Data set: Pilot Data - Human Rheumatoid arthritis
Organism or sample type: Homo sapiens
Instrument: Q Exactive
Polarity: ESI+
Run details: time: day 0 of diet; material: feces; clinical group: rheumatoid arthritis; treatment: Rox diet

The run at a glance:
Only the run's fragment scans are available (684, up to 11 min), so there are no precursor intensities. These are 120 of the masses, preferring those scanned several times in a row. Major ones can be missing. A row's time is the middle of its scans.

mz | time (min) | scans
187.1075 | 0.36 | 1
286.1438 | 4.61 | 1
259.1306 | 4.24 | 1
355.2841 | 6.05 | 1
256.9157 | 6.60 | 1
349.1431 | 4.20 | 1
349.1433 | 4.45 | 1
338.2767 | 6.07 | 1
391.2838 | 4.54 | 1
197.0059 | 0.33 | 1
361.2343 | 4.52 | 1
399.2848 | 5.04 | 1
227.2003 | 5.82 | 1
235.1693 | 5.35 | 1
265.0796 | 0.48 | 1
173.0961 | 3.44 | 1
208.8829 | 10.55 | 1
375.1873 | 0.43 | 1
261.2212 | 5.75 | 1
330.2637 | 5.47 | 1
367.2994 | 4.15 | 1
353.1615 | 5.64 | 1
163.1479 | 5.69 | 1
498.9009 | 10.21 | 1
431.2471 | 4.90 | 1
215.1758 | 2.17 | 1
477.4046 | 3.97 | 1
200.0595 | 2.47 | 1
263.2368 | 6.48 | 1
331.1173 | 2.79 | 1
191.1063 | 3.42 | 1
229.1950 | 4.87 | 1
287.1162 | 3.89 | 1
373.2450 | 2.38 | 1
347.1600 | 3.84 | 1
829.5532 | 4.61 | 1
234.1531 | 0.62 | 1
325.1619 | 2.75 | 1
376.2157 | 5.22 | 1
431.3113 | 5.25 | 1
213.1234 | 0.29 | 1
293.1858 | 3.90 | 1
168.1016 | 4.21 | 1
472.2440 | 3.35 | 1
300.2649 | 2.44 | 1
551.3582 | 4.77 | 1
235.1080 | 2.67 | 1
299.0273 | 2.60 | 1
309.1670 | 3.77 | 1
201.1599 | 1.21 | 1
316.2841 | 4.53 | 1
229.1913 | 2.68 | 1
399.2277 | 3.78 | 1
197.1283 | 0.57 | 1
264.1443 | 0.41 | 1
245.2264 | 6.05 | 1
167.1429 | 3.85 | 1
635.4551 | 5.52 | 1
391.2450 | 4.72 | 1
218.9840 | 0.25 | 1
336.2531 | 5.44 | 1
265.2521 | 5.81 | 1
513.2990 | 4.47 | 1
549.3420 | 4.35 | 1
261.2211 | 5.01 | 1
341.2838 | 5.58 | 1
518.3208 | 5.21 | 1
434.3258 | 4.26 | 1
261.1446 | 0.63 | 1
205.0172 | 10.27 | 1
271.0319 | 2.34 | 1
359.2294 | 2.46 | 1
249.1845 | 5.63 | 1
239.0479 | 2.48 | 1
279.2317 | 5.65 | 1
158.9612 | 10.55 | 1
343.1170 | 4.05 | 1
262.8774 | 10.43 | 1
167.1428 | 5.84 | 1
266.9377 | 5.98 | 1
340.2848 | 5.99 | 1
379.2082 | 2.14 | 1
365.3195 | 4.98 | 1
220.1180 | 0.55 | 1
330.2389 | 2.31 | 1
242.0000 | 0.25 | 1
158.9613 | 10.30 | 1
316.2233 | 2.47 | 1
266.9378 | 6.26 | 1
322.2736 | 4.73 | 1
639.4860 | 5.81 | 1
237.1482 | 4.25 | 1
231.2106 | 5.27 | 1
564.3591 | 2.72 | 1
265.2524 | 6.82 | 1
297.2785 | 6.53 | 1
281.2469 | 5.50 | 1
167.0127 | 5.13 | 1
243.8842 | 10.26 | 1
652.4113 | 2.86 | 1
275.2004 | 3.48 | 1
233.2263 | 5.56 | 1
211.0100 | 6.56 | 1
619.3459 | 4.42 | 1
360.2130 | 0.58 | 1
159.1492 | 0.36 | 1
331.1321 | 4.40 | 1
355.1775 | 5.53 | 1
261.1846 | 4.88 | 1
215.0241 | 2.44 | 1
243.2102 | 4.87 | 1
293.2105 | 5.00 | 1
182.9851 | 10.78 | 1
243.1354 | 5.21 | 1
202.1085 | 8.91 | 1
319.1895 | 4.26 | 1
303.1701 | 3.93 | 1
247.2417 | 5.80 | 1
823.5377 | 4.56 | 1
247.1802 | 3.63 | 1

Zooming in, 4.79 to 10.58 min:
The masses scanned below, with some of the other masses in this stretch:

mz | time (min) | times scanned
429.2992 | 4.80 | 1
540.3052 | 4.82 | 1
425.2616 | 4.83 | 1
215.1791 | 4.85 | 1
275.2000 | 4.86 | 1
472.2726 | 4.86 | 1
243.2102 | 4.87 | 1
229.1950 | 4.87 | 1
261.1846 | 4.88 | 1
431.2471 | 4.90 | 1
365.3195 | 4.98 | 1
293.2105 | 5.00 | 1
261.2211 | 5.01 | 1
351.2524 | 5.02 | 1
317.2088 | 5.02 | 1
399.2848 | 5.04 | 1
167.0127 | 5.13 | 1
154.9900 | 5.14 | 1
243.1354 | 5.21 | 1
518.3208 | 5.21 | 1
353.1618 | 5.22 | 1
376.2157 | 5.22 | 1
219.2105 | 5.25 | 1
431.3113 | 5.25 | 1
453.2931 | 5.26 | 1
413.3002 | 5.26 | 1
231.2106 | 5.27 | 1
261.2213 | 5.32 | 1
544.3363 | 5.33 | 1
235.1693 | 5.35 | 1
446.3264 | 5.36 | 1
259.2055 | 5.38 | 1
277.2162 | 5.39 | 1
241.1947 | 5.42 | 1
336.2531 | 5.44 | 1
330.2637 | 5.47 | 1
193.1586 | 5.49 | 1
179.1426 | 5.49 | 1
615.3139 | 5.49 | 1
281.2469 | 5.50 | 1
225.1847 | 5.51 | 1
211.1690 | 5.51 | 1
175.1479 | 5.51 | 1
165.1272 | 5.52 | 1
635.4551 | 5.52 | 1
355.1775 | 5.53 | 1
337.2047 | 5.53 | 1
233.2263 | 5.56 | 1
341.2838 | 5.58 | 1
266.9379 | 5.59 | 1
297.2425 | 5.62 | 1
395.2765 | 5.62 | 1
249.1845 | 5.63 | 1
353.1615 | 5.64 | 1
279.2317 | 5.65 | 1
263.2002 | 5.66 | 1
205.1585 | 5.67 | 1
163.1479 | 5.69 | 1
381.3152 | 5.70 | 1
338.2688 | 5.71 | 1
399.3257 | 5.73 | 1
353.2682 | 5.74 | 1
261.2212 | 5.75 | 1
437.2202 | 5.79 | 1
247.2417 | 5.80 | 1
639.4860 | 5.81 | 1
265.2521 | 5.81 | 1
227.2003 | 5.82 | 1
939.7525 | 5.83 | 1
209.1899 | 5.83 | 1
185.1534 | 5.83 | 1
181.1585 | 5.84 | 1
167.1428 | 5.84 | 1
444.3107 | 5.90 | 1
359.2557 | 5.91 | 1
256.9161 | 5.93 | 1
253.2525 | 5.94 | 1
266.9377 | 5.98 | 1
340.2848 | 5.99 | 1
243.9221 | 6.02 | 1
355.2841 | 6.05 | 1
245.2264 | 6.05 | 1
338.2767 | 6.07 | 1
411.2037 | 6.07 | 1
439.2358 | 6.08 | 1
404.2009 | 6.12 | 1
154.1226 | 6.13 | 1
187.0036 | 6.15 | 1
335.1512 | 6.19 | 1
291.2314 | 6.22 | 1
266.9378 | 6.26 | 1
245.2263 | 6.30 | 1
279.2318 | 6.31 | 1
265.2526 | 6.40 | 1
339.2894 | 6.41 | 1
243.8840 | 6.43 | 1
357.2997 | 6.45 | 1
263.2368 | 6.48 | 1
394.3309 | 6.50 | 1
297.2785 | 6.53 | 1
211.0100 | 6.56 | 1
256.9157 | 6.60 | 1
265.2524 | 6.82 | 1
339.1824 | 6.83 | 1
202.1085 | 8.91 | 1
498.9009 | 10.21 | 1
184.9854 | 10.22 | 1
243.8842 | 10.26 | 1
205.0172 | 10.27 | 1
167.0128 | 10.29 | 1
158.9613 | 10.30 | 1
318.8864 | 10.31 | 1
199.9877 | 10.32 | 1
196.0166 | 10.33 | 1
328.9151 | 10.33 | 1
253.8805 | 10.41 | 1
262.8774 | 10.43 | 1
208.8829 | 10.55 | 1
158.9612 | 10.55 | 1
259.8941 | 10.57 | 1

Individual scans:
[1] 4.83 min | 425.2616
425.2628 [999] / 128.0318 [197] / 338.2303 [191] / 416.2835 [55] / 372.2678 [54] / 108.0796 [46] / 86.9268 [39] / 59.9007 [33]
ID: Ion formula probably C20H38N2NaO6+. Estimated probability 0.74.
Assigned peaks: m/z 128.0318 C3H7NNaO3+ | m/z 338.2303 C17H33NNaO4+ (loss of C3H5NO2) | m/z 425.2628 C20H38N2NaO6+ precursor

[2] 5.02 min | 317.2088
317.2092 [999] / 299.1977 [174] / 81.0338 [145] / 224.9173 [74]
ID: Ion formula probably C18H30NaO3+. Estimated probability 0.84.
Assigned peaks: m/z 81.0338 C5H5O+ | m/z 299.1977 C18H28NaO2+ (loss of H2O) | m/z 317.2092 C18H30NaO3+ precursor

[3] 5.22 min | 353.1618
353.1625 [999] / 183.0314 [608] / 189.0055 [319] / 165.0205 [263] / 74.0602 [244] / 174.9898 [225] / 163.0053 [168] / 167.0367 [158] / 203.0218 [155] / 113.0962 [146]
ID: Reads as metal adduct ion. Estimated probability 0.63.

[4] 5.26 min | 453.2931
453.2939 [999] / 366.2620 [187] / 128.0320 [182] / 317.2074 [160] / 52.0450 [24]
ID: C22H42N2NaO6+; most likely C22H42N2O6 as [M+Na]+. No structure assigned. Estimated probability 0.97.
Ranked candidates for C22H42N2O6 [M+Na]+: N-3-hydroxy-13-methyl-hexadecanoyl glycyl-serine, CC(C)CCCCCCCCCCCC(O)CC(=O)NCC(=O)NC(CO)C(=O)O: 0.07 | CCCCCCCCCCCCCCCC(=O)NC(CO)C(=O)NC(CO)C(=O)O (in silico): 0.05 | other: 0.88
Assigned peaks: m/z 128.0320 C3H7NNaO3+ | m/z 317.2074 C15H29N2O5+ | m/z 366.2620 C19H37NNaO4+ (loss of C3H5NO2) | m/z 453.2939 C22H42N2NaO6+ precursor

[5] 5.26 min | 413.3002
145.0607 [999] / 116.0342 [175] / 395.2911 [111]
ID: Ion formula C22H41N2O5+; adduct and structure open. Estimated probability 0.99. Likely class: Carboxylic acids and derivatives.
Assigned peaks: m/z 116.0342 C4H6NO3+ | m/z 145.0607 C5H9N2O3+ | m/z 395.2911 C22H39N2O4+ (loss of H2O)

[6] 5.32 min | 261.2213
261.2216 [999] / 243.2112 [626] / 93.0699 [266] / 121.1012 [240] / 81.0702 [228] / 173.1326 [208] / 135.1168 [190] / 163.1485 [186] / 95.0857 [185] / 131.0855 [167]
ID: A weak lead: FA 18:3, C18H30O2, [M+H-H2O]+. Estimated probability 0.54.
Assigned peaks: m/z 81.0702 C6H9+ | m/z 93.0699 C7H9+ | m/z 95.0857 C7H11+ | m/z 121.1012 C9H13+ | m/z 131.0855 C10H11+ | m/z 135.1168 C10H15+ | m/z 163.1485 C12H19+ (loss of C6H10O) | m/z 173.1326 C13H17+ (loss of C5H12O) | m/z 243.2112 C18H27+ (loss of H2O) | m/z 261.2216 C18H29O+ precursor

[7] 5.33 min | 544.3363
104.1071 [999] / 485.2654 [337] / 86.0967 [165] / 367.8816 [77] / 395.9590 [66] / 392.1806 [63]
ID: C26H52NNaO7P+; most likely C26H52NO7P as [M+Na]+. No structure assigned. Estimated probability 0.96.
Assigned peaks: m/z 86.0967 C5H12N+ | m/z 104.1071 C5H14NO+ | m/z 392.1806 C15H32NNaO7P+ | m/z 485.2654 C23H43NaO7P+ (loss of C3H9N)

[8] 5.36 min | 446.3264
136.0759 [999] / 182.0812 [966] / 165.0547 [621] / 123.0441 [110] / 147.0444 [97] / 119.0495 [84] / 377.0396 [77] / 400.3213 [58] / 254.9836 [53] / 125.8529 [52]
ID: Ion formula C27H44NO4+; adduct and structure open. Estimated probability 1.00.
Assigned peaks: m/z 119.0495 C8H7O+ | m/z 123.0441 C7H7O2+ | m/z 136.0759 C8H10NO+ | m/z 147.0444 C9H7O2+ | m/z 165.0547 C9H9O3+ | m/z 182.0812 C9H12NO3+ | m/z 400.3213 C26H42NO2+ (loss of CH2O2)

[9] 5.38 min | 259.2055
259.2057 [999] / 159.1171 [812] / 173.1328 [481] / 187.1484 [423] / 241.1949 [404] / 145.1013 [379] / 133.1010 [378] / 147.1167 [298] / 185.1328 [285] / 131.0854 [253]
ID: Ion formula C18H27O+; adduct and structure open. Estimated probability 1.00.
Assigned peaks: m/z 131.0854 C10H11+ | m/z 133.1010 C10H13+ | m/z 145.1013 C11H13+ | m/z 147.1167 C11H15+ | m/z 159.1171 C12H15+ | m/z 173.1328 C13H17+ (loss of C5H10O) | m/z 185.1328 C14H17+ (loss of C4H10O) | m/z 187.1484 C14H19+ (loss of C4H8O) | m/z 241.1949 C18H25+ (loss of H2O) | m/z 259.2057 C18H27O+ precursor

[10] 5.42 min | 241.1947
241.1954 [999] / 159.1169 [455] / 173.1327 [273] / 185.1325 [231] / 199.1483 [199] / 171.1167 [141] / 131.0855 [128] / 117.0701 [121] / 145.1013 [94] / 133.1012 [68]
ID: Ion formula C18H25+; adduct and structure open. Estimated probability 0.99.
Assigned peaks: m/z 117.0701 C9H9+ | m/z 131.0855 C10H11+ | m/z 133.1012 C10H13+ | m/z 145.1013 C11H13+ (loss of C7H12) | m/z 159.1169 C12H15+ (loss of C6H10) | m/z 171.1167 C13H15+ (loss of C5H10) | m/z 173.1327 C13H17+ (loss of C5H8) | m/z 185.1325 C14H17+ (loss of C4H8) | m/z 199.1483 C15H19+ (loss of C3H6) | m/z 241.1954 C18H25+ precursor

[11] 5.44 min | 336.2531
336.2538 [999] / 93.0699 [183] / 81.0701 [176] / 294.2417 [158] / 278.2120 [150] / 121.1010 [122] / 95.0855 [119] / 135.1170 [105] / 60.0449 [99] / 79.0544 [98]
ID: Ion formula C20H34NO3+; adduct and structure open. Estimated probability 1.00.
Assigned peaks: m/z 60.0449 C2H6NO+ | m/z 79.0544 C6H7+ | m/z 81.0701 C6H9+ | m/z 93.0699 C7H9+ | m/z 95.0855 C7H11+ | m/z 121.1010 C9H13+ | m/z 135.1170 C10H15+ | m/z 278.2120 C17H28NO2+ (loss of C3H6O) | m/z 294.2417 C18H32NO2+ (loss of C2H2O) | m/z 336.2538 C20H34NO3+ precursor

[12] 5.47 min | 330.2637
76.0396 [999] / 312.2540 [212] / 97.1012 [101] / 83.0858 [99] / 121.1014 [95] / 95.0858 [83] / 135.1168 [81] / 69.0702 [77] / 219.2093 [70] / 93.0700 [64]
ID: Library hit: 3-hydroxyhexadecanoyl glycine; C18H35NO4; [M+H]+; C(CCCCCCC)CCCCCC(O)CC(=O)NCC(=O)O. The spectrum does not place double bonds or branches.
Assigned peaks: m/z 69.0702 C5H9+ | m/z 76.0396 C2H6NO2+ | m/z 83.0858 C6H11+ | m/z 93.0700 C7H9+ | m/z 95.0858 C7H11+ | m/z 97.1012 C7H13+ | m/z 121.1014 C9H13+ | m/z 135.1168 C10H15+ | m/z 312.2540 C18H34NO3+ (loss of H2O)

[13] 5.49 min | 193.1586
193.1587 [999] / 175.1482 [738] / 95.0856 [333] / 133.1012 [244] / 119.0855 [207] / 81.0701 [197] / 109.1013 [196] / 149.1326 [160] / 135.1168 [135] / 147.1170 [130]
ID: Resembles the [M+H-2H2O]+ spectrum of 12-Hydroxy lauric acid (O=C(O)CCCCCCCCCCCO, m/z 181.1587); the precursor differs by +C. Ion formula C13H21O+.
Assigned peaks: m/z 81.0701 C6H9+ | m/z 95.0856 C7H11+ (loss of C6H10O) | m/z 109.1013 C8H13+ (loss of C5H8O) | m/z 119.0855 C9H11+ (loss of C4H10O) | m/z 133.1012 C10H13+ (loss of C3H8O) | m/z 135.1168 C10H15+ (loss of C3H6O) | m/z 147.1170 C11H15+ (loss of C2H6O) | m/z 149.1326 C11H17+ (loss of C2H4O) | m/z 175.1482 C13H19+ (loss of H2O) | m/z 193.1587 C13H21O+ precursor

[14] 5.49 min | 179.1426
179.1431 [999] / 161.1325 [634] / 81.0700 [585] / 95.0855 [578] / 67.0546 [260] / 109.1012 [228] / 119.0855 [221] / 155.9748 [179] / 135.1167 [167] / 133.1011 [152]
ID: Ion formula C12H19O+; adduct and structure open. Estimated probability 1.00.
Assigned peaks: m/z 67.0546 C5H7+ | m/z 81.0700 C6H9+ (loss of C6H10O) | m/z 95.0855 C7H11+ (loss of C5H8O) | m/z 109.1012 C8H13+ (loss of C4H6O) | m/z 119.0855 C9H11+ (loss of C3H8O) | m/z 133.1011 C10H13+ (loss of C2H6O) | m/z 135.1167 C10H15+ (loss of C2H4O) | m/z 161.1325 C12H17+ (loss of H2O) | m/z 179.1431 C12H19O+ precursor

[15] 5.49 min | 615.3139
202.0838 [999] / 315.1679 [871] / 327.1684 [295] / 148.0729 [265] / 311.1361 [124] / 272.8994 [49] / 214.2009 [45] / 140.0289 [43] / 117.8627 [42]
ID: C33H44N4NaO6+; most likely C33H44N4O6 as [M+Na]+. No structure assigned. Estimated probability 0.96.
Ranked candidates for C33H44N4O6 [M+Na]+: C=CC1=C(C)C(Cc2[nH]c(CC3=C(CCC(=O)O)C(C)C(=CC4NC(=O)C(C)C4CC)N3)c(CCC(=O)O)c2C)NC1=O: 0.14 | other: 0.86
Assigned peaks: m/z 148.0729 C7H11NNaO+ | m/z 202.0838 C10H13NNaO2+ | m/z 315.1679 C16H24N2NaO3+ | m/z 327.1684 C17H24N2NaO3+

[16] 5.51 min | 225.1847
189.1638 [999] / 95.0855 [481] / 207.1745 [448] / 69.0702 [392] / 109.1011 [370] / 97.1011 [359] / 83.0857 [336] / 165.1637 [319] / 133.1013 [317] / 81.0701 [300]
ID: Ion formula C14H25O2+; adduct and structure open. Estimated probability 1.00.
Assigned peaks: m/z 69.0702 C5H9+ | m/z 81.0701 C6H9+ | m/z 83.0857 C6H11+ | m/z 95.0855 C7H11+ | m/z 97.1011 C7H13+ | m/z 109.1011 C8H13+ | m/z 165.1637 C12H21+ (loss of C2H4O2) | m/z 189.1638 C14H21+ (loss of 2 H2O) | m/z 207.1745 C14H23O+ (loss of H2O)

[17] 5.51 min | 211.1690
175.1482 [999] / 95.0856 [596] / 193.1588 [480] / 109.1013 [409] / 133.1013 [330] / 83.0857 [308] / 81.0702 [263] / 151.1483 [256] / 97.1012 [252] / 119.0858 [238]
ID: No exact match. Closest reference: 12-Hydroxy lauric acid, O=C(O)CCCCCCCCCCCO ([M+H-H2O]+ 199.1693), shifted by +12.0000 (+C). Ion formula C13H23O2+.
Assigned peaks: m/z 81.0702 C6H9+ | m/z 83.0857 C6H11+ | m/z 95.0856 C7H11+ | m/z 97.1012 C7H13+ | m/z 109.1013 C8H13+ | m/z 133.1013 C10H13+ | m/z 151.1483 C11H19+ (loss of C2H4O2) | m/z 175.1482 C13H19+ (loss of 2 H2O) | m/z 193.1588 C13H21O+ (loss of H2O)

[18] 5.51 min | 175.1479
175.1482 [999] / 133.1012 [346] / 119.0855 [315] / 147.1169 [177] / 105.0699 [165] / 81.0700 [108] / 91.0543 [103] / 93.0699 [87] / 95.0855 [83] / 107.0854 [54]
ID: Ion formula C13H19+; adduct and structure open. Estimated probability 1.00.
Assigned peaks: m/z 81.0700 C6H9+ (loss of C7H10) | m/z 91.0543 C7H7+ (loss of C6H12) | m/z 93.0699 C7H9+ (loss of C6H10) | m/z 95.0855 C7H11+ (loss of C6H8) | m/z 105.0699 C8H9+ (loss of C5H10) | m/z 107.0854 C8H11+ (loss of C5H8) | m/z 119.0855 C9H11+ (loss of C4H8) | m/z 133.1012 C10H13+ (loss of C3H6) | m/z 147.1169 C11H15+ (loss of C2H4) | m/z 175.1482 C13H19+ precursor

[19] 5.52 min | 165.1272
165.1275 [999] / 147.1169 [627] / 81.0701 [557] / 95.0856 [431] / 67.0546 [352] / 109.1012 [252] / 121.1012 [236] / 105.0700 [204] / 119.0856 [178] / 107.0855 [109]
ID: Ion formula C11H17O+; adduct and structure open. Estimated probability 1.00. Likely class: Organooxygen compounds.
Assigned peaks: m/z 67.0546 C5H7+ (loss of C6H10O) | m/z 81.0701 C6H9+ (loss of C5H8O) | m/z 95.0856 C7H11+ (loss of C4H6O) | m/z 105.0700 C8H9+ (loss of C3H8O) | m/z 107.0855 C8H11+ (loss of C3H6O) | m/z 109.1012 C8H13+ (loss of C3H4O) | m/z 119.0856 C9H11+ (loss of C2H6O) | m/z 121.1012 C9H13+ (loss of C2H4O) | m/z 147.1169 C11H15+ (loss of H2O) | m/z 165.1275 C11H17O+ precursor

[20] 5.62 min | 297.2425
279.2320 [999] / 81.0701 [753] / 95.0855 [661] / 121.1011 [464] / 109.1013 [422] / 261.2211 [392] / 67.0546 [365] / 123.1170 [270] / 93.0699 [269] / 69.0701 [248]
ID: Ion formula C18H33O3+; adduct and structure open. Estimated probability 1.00.
Assigned peaks: m/z 67.0546 C5H7+ | m/z 69.0701 C5H9+ | m/z 81.0701 C6H9+ | m/z 93.0699 C7H9+ | m/z 95.0855 C7H11+ | m/z 109.1013 C8H13+ | m/z 121.1011 C9H13+ | m/z 123.1170 C9H15+ | m/z 261.2211 C18H29O+ (loss of 2 H2O) | m/z 279.2320 C18H31O2+ (loss of H2O)

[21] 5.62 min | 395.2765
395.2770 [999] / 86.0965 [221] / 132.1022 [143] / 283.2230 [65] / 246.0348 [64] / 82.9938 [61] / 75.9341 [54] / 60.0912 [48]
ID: Low-mass fragments fit 132.1022 C6H14NO2+, 86.0965 C5H12N+.

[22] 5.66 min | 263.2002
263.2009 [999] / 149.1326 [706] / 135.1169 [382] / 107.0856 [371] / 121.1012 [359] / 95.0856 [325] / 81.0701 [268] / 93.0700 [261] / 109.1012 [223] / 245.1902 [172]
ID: Ion formula C17H27O2+; adduct and structure open. Estimated probability 1.00.
Assigned peaks: m/z 81.0701 C6H9+ | m/z 93.0700 C7H9+ | m/z 95.0856 C7H11+ | m/z 107.0856 C8H11+ | m/z 109.1012 C8H13+ | m/z 121.1012 C9H13+ | m/z 135.1169 C10H15+ | m/z 149.1326 C11H17+ | m/z 245.1902 C17H25O+ (loss of H2O) | m/z 263.2009 C17H27O2+ precursor

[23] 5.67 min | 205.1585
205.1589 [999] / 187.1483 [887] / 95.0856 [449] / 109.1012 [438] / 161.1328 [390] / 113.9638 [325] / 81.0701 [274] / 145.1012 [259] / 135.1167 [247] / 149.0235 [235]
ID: Ion formula C14H21O+; adduct and structure open. Estimated probability 1.00.
Assigned peaks: m/z 81.0701 C6H9+ | m/z 95.0856 C7H11+ | m/z 109.1012 C8H13+ (loss of C6H8O) | m/z 135.1167 C10H15+ (loss of C4H6O) | m/z 145.1012 C11H13+ (loss of C3H8O) | m/z 161.1328 C12H17+ (loss of C2H4O) | m/z 187.1483 C14H19+ (loss of H2O) | m/z 205.1589 C14H21O+ precursor

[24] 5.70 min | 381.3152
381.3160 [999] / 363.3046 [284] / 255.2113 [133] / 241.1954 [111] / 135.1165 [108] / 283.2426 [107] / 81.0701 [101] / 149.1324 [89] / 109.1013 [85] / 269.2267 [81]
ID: Ion formula C27H41O+; adduct and structure open. Estimated probability 1.00.
Assigned peaks: m/z 81.0701 C6H9+ | m/z 109.1013 C8H13+ | m/z 135.1165 C10H15+ | m/z 149.1324 C11H17+ | m/z 241.1954 C18H25+ | m/z 255.2113 C19H27+ | m/z 269.2267 C20H29+ | m/z 283.2426 C21H31+ (loss of C6H10O) | m/z 363.3046 C27H39+ (loss of H2O) | m/z 381.3160 C27H41O+ precursor

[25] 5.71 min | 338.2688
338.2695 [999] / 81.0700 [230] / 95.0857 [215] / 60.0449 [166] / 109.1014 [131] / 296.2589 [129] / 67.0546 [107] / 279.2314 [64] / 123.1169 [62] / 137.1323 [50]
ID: Ion formula C20H36NO3+; adduct and structure open. Estimated probability 1.00.
Assigned peaks: m/z 60.0449 C2H6NO+ | m/z 67.0546 C5H7+ | m/z 81.0700 C6H9+ | m/z 95.0857 C7H11+ | m/z 109.1014 C8H13+ | m/z 123.1169 C9H15+ | m/z 137.1323 C10H17+ | m/z 279.2314 C18H31O2+ (loss of C2H5NO) | m/z 296.2589 C18H34NO2+ (loss of C2H2O) | m/z 338.2695 C20H36NO3+ precursor

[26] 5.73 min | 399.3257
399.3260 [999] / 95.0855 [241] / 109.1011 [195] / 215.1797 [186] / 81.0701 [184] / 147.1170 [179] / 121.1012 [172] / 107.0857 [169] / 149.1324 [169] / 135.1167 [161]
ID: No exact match. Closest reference: ChenoDeoxyCholic acid, CC(CCC(=O)O)C1CCC2C3C(O)CC4CC(O)CCC4(C)C3CCC12C ([M+H-2H2O]+ 357.2788), shifted by +42.0470 (+C3H6). That gives C27H43O2+. The formula is firmer than the structure.
Assigned peaks: m/z 81.0701 C6H9+ | m/z 95.0855 C7H11+ | m/z 107.0857 C8H11+ | m/z 109.1011 C8H13+ | m/z 121.1012 C9H13+ | m/z 135.1167 C10H15+ | m/z 147.1170 C11H15+ | m/z 149.1324 C11H17+ | m/z 215.1797 C16H23+ | m/z 399.3260 C27H43O2+ precursor

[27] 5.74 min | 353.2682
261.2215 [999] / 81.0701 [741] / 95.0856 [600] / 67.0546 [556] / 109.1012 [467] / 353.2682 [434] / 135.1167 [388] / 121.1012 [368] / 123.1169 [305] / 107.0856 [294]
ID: [M+H]+ of MG 18:3, C21H36O4. Estimated probability 0.93.
Assigned peaks: m/z 67.0546 C5H7+ | m/z 81.0701 C6H9+ | m/z 95.0856 C7H11+ | m/z 107.0856 C8H11+ | m/z 109.1012 C8H13+ | m/z 121.1012 C9H13+ | m/z 123.1169 C9H15+ | m/z 135.1167 C10H15+ | m/z 261.2215 C18H29O+ (loss of C3H8O3) | m/z 353.2682 C21H37O4+ precursor

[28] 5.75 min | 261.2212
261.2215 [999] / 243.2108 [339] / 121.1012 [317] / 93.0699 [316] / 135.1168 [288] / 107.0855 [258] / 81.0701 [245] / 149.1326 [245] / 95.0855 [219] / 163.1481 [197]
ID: Ion formula C18H29O+; adduct and structure open. Estimated probability 1.00.
Assigned peaks: m/z 81.0701 C6H9+ | m/z 93.0699 C7H9+ | m/z 95.0855 C7H11+ | m/z 107.0855 C8H11+ | m/z 121.1012 C9H13+ | m/z 135.1168 C10H15+ | m/z 149.1326 C11H17+ | m/z 163.1481 C12H19+ (loss of C6H10O) | m/z 243.2108 C18H27+ (loss of H2O) | m/z 261.2215 C18H29O+ precursor

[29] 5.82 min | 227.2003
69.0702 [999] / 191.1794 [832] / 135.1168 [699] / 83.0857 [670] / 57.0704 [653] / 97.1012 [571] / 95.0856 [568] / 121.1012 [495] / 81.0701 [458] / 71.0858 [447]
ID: Ion formula C14H27O2+; adduct and structure open. Estimated probability 1.00.
Assigned peaks: m/z 57.0704 C4H9+ | m/z 69.0702 C5H9+ | m/z 71.0858 C5H11+ | m/z 81.0701 C6H9+ | m/z 83.0857 C6H11+ | m/z 95.0856 C7H11+ | m/z 97.1012 C7H13+ | m/z 121.1012 C9H13+ | m/z 191.1794 C14H23+ (loss of 2 H2O)

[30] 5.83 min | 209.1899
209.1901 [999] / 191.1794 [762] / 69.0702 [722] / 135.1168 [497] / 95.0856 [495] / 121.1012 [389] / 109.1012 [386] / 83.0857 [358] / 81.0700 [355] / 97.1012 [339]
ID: Ion formula C14H25O+; adduct and structure open. Estimated probability 1.00. Likely class: Fatty Acyls.
Assigned peaks: m/z 69.0702 C5H9+ | m/z 81.0700 C6H9+ | m/z 83.0857 C6H11+ | m/z 95.0856 C7H11+ | m/z 97.1012 C7H13+ | m/z 109.1012 C8H13+ | m/z 121.1012 C9H13+ (loss of C5H12O) | m/z 135.1168 C10H15+ (loss of C4H10O) | m/z 191.1794 C14H23+ (loss of H2O) | m/z 209.1901 C14H25O+ precursor

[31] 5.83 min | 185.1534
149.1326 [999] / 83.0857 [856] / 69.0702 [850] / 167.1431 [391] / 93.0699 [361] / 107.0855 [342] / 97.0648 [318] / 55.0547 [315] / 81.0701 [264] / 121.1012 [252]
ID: [M+H]+ of C11H20O2; probably delta-Undecalactone, CCCCCCC1CCCC(=O)O1 or a near isomer. Estimated probability 0.80.
Ranked candidates: delta-Undecalactone, CCCCCCC1CCCC(=O)O1 as [M+H]+: 0.24 | 11-hydroxyundecanoic acid, O=C(O)CCCCCCCCCCO as [M+H-H2O]+: 0.06 | CCCCCCC1(C)CCC(=O)O1 as [M+H]+: 0.04 | other: 0.66
Assigned peaks: m/z 55.0547 C4H7+ | m/z 69.0702 C5H9+ | m/z 81.0701 C6H9+ | m/z 83.0857 C6H11+ | m/z 93.0699 C7H9+ | m/z 97.0648 C6H9O+ (loss of C5H12O) | m/z 107.0855 C8H11+ | m/z 121.1012 C9H13+ | m/z 149.1326 C11H17+ (loss of 2 H2O) | m/z 167.1431 C11H19O+ (loss of H2O)

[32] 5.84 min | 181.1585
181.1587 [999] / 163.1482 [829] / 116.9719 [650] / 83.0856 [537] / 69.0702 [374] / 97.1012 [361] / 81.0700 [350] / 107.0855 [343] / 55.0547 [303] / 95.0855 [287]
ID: Ion formula C12H21O+; adduct and structure open. Estimated probability 1.00.
Assigned peaks: m/z 55.0547 C4H7+ | m/z 69.0702 C5H9+ | m/z 81.0700 C6H9+ | m/z 83.0856 C6H11+ (loss of C6H10O) | m/z 95.0855 C7H11+ (loss of C5H10O) | m/z 97.1012 C7H13+ (loss of C5H8O) | m/z 107.0855 C8H11+ (loss of C4H10O) | m/z 163.1482 C12H19+ (loss of H2O) | m/z 181.1587 C12H21O+ precursor

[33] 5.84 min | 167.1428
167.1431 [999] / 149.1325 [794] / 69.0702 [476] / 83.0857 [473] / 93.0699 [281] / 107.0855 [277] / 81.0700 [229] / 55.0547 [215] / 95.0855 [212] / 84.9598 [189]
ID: Comes out with scan 31, and together they fit one molecule, C11H20O2, as [M+H]+ there and [M+H-H2O]+ here. The ion is then C11H19O+.
Assigned peaks: m/z 55.0547 C4H7+ | m/z 69.0702 C5H9+ (loss of C6H10O) | m/z 81.0700 C6H9+ (loss of C5H10O) | m/z 83.0857 C6H11+ (loss of C5H8O) | m/z 93.0699 C7H9+ (loss of C4H10O) | m/z 95.0855 C7H11+ (loss of C4H8O) | m/z 107.0855 C8H11+ (loss of C3H8O) | m/z 149.1325 C11H17+ (loss of H2O) | m/z 167.1431 C11H19O+ precursor

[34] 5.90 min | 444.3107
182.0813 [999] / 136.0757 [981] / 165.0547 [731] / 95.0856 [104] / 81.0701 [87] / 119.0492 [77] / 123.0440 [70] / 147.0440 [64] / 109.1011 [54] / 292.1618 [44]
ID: Lipid FA 18:2 amide of tyrosine (C27H41NO4, [M+H]+), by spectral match. Double-bond position and branching are not determined.
Assigned peaks: m/z 81.0701 C6H9+ | m/z 95.0856 C7H11+ | m/z 109.1011 C8H13+ | m/z 119.0492 C8H7O+ | m/z 123.0440 C7H7O2+ | m/z 136.0757 C8H10NO+ | m/z 147.0440 C9H7O2+ | m/z 165.0547 C9H9O3+ | m/z 182.0813 C9H12NO3+

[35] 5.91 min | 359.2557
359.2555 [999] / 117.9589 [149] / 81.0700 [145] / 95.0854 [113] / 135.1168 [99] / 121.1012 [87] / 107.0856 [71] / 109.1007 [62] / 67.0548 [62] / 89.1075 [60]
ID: Ion formula C21H36NaO3+; adduct and structure open. This ion alone may not settle the call. Estimated probability 0.91.
Assigned peaks: m/z 67.0548 C5H7+ | m/z 81.0700 C6H9+ | m/z 95.0854 C7H11+ | m/z 107.0856 C8H11+ | m/z 109.1007 C8H13+ | m/z 121.1012 C9H13+ | m/z 135.1168 C10H15+ | m/z 359.2555 C21H36NaO3+ precursor

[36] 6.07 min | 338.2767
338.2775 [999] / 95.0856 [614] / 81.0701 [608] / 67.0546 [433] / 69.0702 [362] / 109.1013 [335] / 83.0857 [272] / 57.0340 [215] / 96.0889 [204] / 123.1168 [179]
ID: A weak lead: MG 18:2, C21H38O4, [M+H-H2O]+. The selected precursor is its M+1 isotope peak. Estimated probability 0.65.

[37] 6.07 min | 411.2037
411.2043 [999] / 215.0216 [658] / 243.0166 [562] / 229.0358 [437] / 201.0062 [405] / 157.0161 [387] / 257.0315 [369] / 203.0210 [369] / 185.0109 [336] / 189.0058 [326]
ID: Reads as metal adduct ion. Estimated probability 0.74.

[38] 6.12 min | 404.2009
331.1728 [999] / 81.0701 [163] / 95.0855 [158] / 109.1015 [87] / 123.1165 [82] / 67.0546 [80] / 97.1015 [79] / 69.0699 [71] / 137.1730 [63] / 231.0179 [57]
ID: Low-mass fragments fit 123.1165 C9H15+, 109.1015 C8H13+, 97.1015 C7H13+, 95.0855 C7H11+, 81.0701 C6H9+, 69.0699 C5H9+, 67.0546 C5H7+.

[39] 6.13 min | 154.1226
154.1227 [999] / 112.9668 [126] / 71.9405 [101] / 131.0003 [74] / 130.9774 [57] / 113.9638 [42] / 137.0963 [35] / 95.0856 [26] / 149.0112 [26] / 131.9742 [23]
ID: Ion formula C9H16NO+; adduct and structure open.

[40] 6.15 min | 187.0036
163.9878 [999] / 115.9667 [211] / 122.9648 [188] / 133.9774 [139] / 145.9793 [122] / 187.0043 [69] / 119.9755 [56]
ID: Reads as inorganic or metal-containing ion. Estimated probability 0.65.

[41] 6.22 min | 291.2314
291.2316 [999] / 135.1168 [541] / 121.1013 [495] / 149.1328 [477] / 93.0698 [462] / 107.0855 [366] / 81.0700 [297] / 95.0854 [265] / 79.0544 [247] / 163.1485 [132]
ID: Ion formula C19H31O2+; adduct and structure open. Estimated probability 1.00. Likely class: Fatty Acyls.
Assigned peaks: m/z 79.0544 C6H7+ | m/z 81.0700 C6H9+ | m/z 93.0698 C7H9+ | m/z 95.0854 C7H11+ | m/z 107.0855 C8H11+ | m/z 121.1013 C9H13+ | m/z 135.1168 C10H15+ | m/z 149.1328 C11H17+ | m/z 163.1485 C12H19+ | m/z 291.2316 C19H31O2+ precursor

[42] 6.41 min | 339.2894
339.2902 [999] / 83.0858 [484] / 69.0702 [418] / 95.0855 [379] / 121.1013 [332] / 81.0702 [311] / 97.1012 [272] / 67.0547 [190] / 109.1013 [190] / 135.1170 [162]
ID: Ion formula C21H39O3+; adduct and structure open. Estimated probability 1.00.
Assigned peaks: m/z 67.0547 C5H7+ | m/z 69.0702 C5H9+ | m/z 81.0702 C6H9+ | m/z 83.0858 C6H11+ | m/z 95.0855 C7H11+ | m/z 97.1012 C7H13+ | m/z 109.1013 C8H13+ | m/z 121.1013 C9H13+ | m/z 135.1170 C10H15+ | m/z 339.2902 C21H39O3+ precursor

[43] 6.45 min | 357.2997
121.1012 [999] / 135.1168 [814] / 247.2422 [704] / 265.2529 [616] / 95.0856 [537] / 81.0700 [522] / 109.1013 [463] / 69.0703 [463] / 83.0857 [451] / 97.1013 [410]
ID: C21H40O4, seen as [M+H]+: MG 18:1.
Assigned peaks: m/z 69.0703 C5H9+ | m/z 81.0700 C6H9+ | m/z 83.0857 C6H11+ | m/z 95.0856 C7H11+ | m/z 97.1013 C7H13+ | m/z 109.1013 C8H13+ | m/z 121.1012 C9H13+ | m/z 135.1168 C10H15+ | m/z 247.2422 C18H31+ | m/z 265.2529 C18H33O+ (loss of C3H8O3)

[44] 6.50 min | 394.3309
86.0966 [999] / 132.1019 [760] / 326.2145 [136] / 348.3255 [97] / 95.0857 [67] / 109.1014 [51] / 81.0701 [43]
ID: Lipid FA 18:2 amide of leucine (C24H43NO3, [M+H]+), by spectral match. The chain is known only by its carbons and double bonds.
Assigned peaks: m/z 81.0701 C6H9+ | m/z 86.0966 C5H12N+ | m/z 95.0857 C7H11+ | m/z 109.1014 C8H13+ | m/z 132.1019 C6H14NO2+ | m/z 348.3255 C23H42NO+ (loss of CH2O2)

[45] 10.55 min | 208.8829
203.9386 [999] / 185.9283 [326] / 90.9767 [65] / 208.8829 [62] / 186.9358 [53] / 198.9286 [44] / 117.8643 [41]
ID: Reads as inorganic or metal-containing ion. Estimated probability 0.80.

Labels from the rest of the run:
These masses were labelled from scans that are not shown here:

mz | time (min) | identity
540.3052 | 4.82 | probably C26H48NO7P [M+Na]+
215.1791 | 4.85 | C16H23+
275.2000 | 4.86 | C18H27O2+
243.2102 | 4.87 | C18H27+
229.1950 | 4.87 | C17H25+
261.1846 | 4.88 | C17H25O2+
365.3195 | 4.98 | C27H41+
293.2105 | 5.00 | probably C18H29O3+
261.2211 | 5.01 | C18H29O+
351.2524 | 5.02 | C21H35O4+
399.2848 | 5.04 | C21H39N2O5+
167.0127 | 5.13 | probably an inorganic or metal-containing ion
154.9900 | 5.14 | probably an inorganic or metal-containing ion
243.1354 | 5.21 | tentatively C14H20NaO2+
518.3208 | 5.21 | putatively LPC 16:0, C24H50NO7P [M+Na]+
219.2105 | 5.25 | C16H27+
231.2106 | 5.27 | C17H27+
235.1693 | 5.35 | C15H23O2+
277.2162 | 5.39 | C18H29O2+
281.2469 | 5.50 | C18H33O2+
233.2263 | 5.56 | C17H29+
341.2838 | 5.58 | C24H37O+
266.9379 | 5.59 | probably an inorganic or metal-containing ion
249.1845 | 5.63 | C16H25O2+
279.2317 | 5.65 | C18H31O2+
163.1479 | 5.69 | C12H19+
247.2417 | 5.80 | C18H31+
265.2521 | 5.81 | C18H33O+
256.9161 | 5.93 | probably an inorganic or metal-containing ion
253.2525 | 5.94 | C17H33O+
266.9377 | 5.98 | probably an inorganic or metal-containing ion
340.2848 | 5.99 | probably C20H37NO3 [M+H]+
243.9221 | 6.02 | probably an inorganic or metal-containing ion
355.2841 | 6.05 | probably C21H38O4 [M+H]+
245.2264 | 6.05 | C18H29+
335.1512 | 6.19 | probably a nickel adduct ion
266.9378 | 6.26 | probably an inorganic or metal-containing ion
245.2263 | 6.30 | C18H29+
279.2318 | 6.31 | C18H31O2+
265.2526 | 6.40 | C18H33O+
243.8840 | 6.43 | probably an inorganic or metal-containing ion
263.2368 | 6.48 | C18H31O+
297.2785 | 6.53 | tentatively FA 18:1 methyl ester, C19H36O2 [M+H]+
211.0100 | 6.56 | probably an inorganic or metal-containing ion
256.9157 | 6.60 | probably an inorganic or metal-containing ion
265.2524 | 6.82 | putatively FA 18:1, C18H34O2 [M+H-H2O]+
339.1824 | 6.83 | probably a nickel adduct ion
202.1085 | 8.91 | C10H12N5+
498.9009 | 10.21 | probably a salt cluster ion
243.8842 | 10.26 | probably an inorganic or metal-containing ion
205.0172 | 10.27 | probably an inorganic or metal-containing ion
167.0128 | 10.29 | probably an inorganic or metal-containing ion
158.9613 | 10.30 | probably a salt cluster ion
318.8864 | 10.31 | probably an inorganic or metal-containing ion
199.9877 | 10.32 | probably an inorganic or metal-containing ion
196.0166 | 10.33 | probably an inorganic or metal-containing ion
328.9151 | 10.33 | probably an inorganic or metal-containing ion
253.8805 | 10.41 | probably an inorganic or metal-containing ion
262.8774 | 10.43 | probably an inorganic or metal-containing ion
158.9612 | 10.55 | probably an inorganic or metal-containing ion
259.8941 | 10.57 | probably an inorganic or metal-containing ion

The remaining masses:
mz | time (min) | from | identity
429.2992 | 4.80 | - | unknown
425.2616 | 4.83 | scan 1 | tentatively C20H38N2NaO6+
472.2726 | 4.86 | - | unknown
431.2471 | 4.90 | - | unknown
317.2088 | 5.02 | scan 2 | tentatively C18H30NaO3+
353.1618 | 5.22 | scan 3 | probably a metal adduct ion
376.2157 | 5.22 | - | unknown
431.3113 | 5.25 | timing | probably [M+H]+ of the molecule that gives 453.2931 (C22H42N2O6)
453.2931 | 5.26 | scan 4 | probably C22H42N2O6 [M+Na]+
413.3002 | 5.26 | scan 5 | C22H41N2O5+
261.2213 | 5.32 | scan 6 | tentatively FA 18:3, C18H30O2 [M+H-H2O]+
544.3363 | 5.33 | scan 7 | probably C26H52NO7P [M+Na]+
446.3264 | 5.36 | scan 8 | C27H44NO4+
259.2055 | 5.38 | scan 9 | C18H27O+
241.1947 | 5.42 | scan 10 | C18H25+
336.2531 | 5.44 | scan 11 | C20H34NO3+
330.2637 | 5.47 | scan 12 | putatively 3-hydroxyhexadecanoyl glycine or an isomer, C18H35NO4 [M+H]+
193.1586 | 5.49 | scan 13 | C13H21O+
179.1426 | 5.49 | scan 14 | C12H19O+
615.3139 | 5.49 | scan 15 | probably C33H44N4O6 [M+Na]+
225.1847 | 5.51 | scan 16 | C14H25O2+
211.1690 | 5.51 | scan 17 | C13H23O2+
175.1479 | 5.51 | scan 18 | C13H19+
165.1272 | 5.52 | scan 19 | C11H17O+
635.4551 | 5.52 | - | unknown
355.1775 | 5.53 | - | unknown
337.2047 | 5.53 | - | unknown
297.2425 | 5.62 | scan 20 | C18H33O3+
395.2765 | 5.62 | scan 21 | unknown
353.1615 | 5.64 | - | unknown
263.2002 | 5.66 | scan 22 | C17H27O2+
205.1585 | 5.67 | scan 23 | C14H21O+
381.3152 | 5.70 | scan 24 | C27H41O+
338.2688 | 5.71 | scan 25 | C20H36NO3+
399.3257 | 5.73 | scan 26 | C27H43O2+
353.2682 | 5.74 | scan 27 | MG 18:3, C21H36O4 [M+H]+
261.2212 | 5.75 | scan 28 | C18H29O+
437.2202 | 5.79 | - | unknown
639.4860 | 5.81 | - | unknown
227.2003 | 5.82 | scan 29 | C14H27O2+
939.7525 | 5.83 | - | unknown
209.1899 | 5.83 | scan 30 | C14H25O+
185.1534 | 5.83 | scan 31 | likely delta-Undecalactone or an isomer, C11H20O2 [M+H]+
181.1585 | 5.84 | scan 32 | C12H21O+
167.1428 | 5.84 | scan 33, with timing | probably [M+H-H2O]+ of the molecule that gives 185.1534 (likely delta-Undecalactone or an isomer)
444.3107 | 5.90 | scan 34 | putatively FA 18:2 amide of tyrosine, C27H41NO4 [M+H]+
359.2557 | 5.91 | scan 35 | probably C21H36NaO3+
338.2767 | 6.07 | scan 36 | perhaps an isotope peak of C21H37O3+
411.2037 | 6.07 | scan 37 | probably a metal adduct ion
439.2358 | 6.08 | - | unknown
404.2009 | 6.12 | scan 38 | unknown
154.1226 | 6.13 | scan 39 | probably C9H16NO+
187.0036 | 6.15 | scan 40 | probably an inorganic or metal-containing ion
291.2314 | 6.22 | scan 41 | C19H31O2+
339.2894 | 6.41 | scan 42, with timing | probably [M+H-H2O]+ of the molecule that gives 357.2997 (putatively MG 18:1)
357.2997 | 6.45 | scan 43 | putatively MG 18:1, C21H40O4 [M+H]+
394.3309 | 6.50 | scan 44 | putatively FA 18:2 amide of leucine, C24H43NO3 [M+H]+
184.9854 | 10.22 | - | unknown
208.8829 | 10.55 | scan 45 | probably an inorganic or metal-containing ion

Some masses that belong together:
- At 5.26 min, 2 masses probably come from one molecule, C22H42N2O6: 453.2931 [M+Na]+ and 431.3113 [M+H]+.
- At 5.83 min, 2 masses probably come from one molecule, likely delta-Undecalactone or an isomer (C11H20O2): 185.1534 [M+H]+ and 167.1428 [M+H-H2O]+.
- At 6.45 min, 2 masses probably come from one molecule, putatively MG 18:1 (C21H40O4): 357.2997 [M+H]+ and 339.2894 [M+H-H2O]+.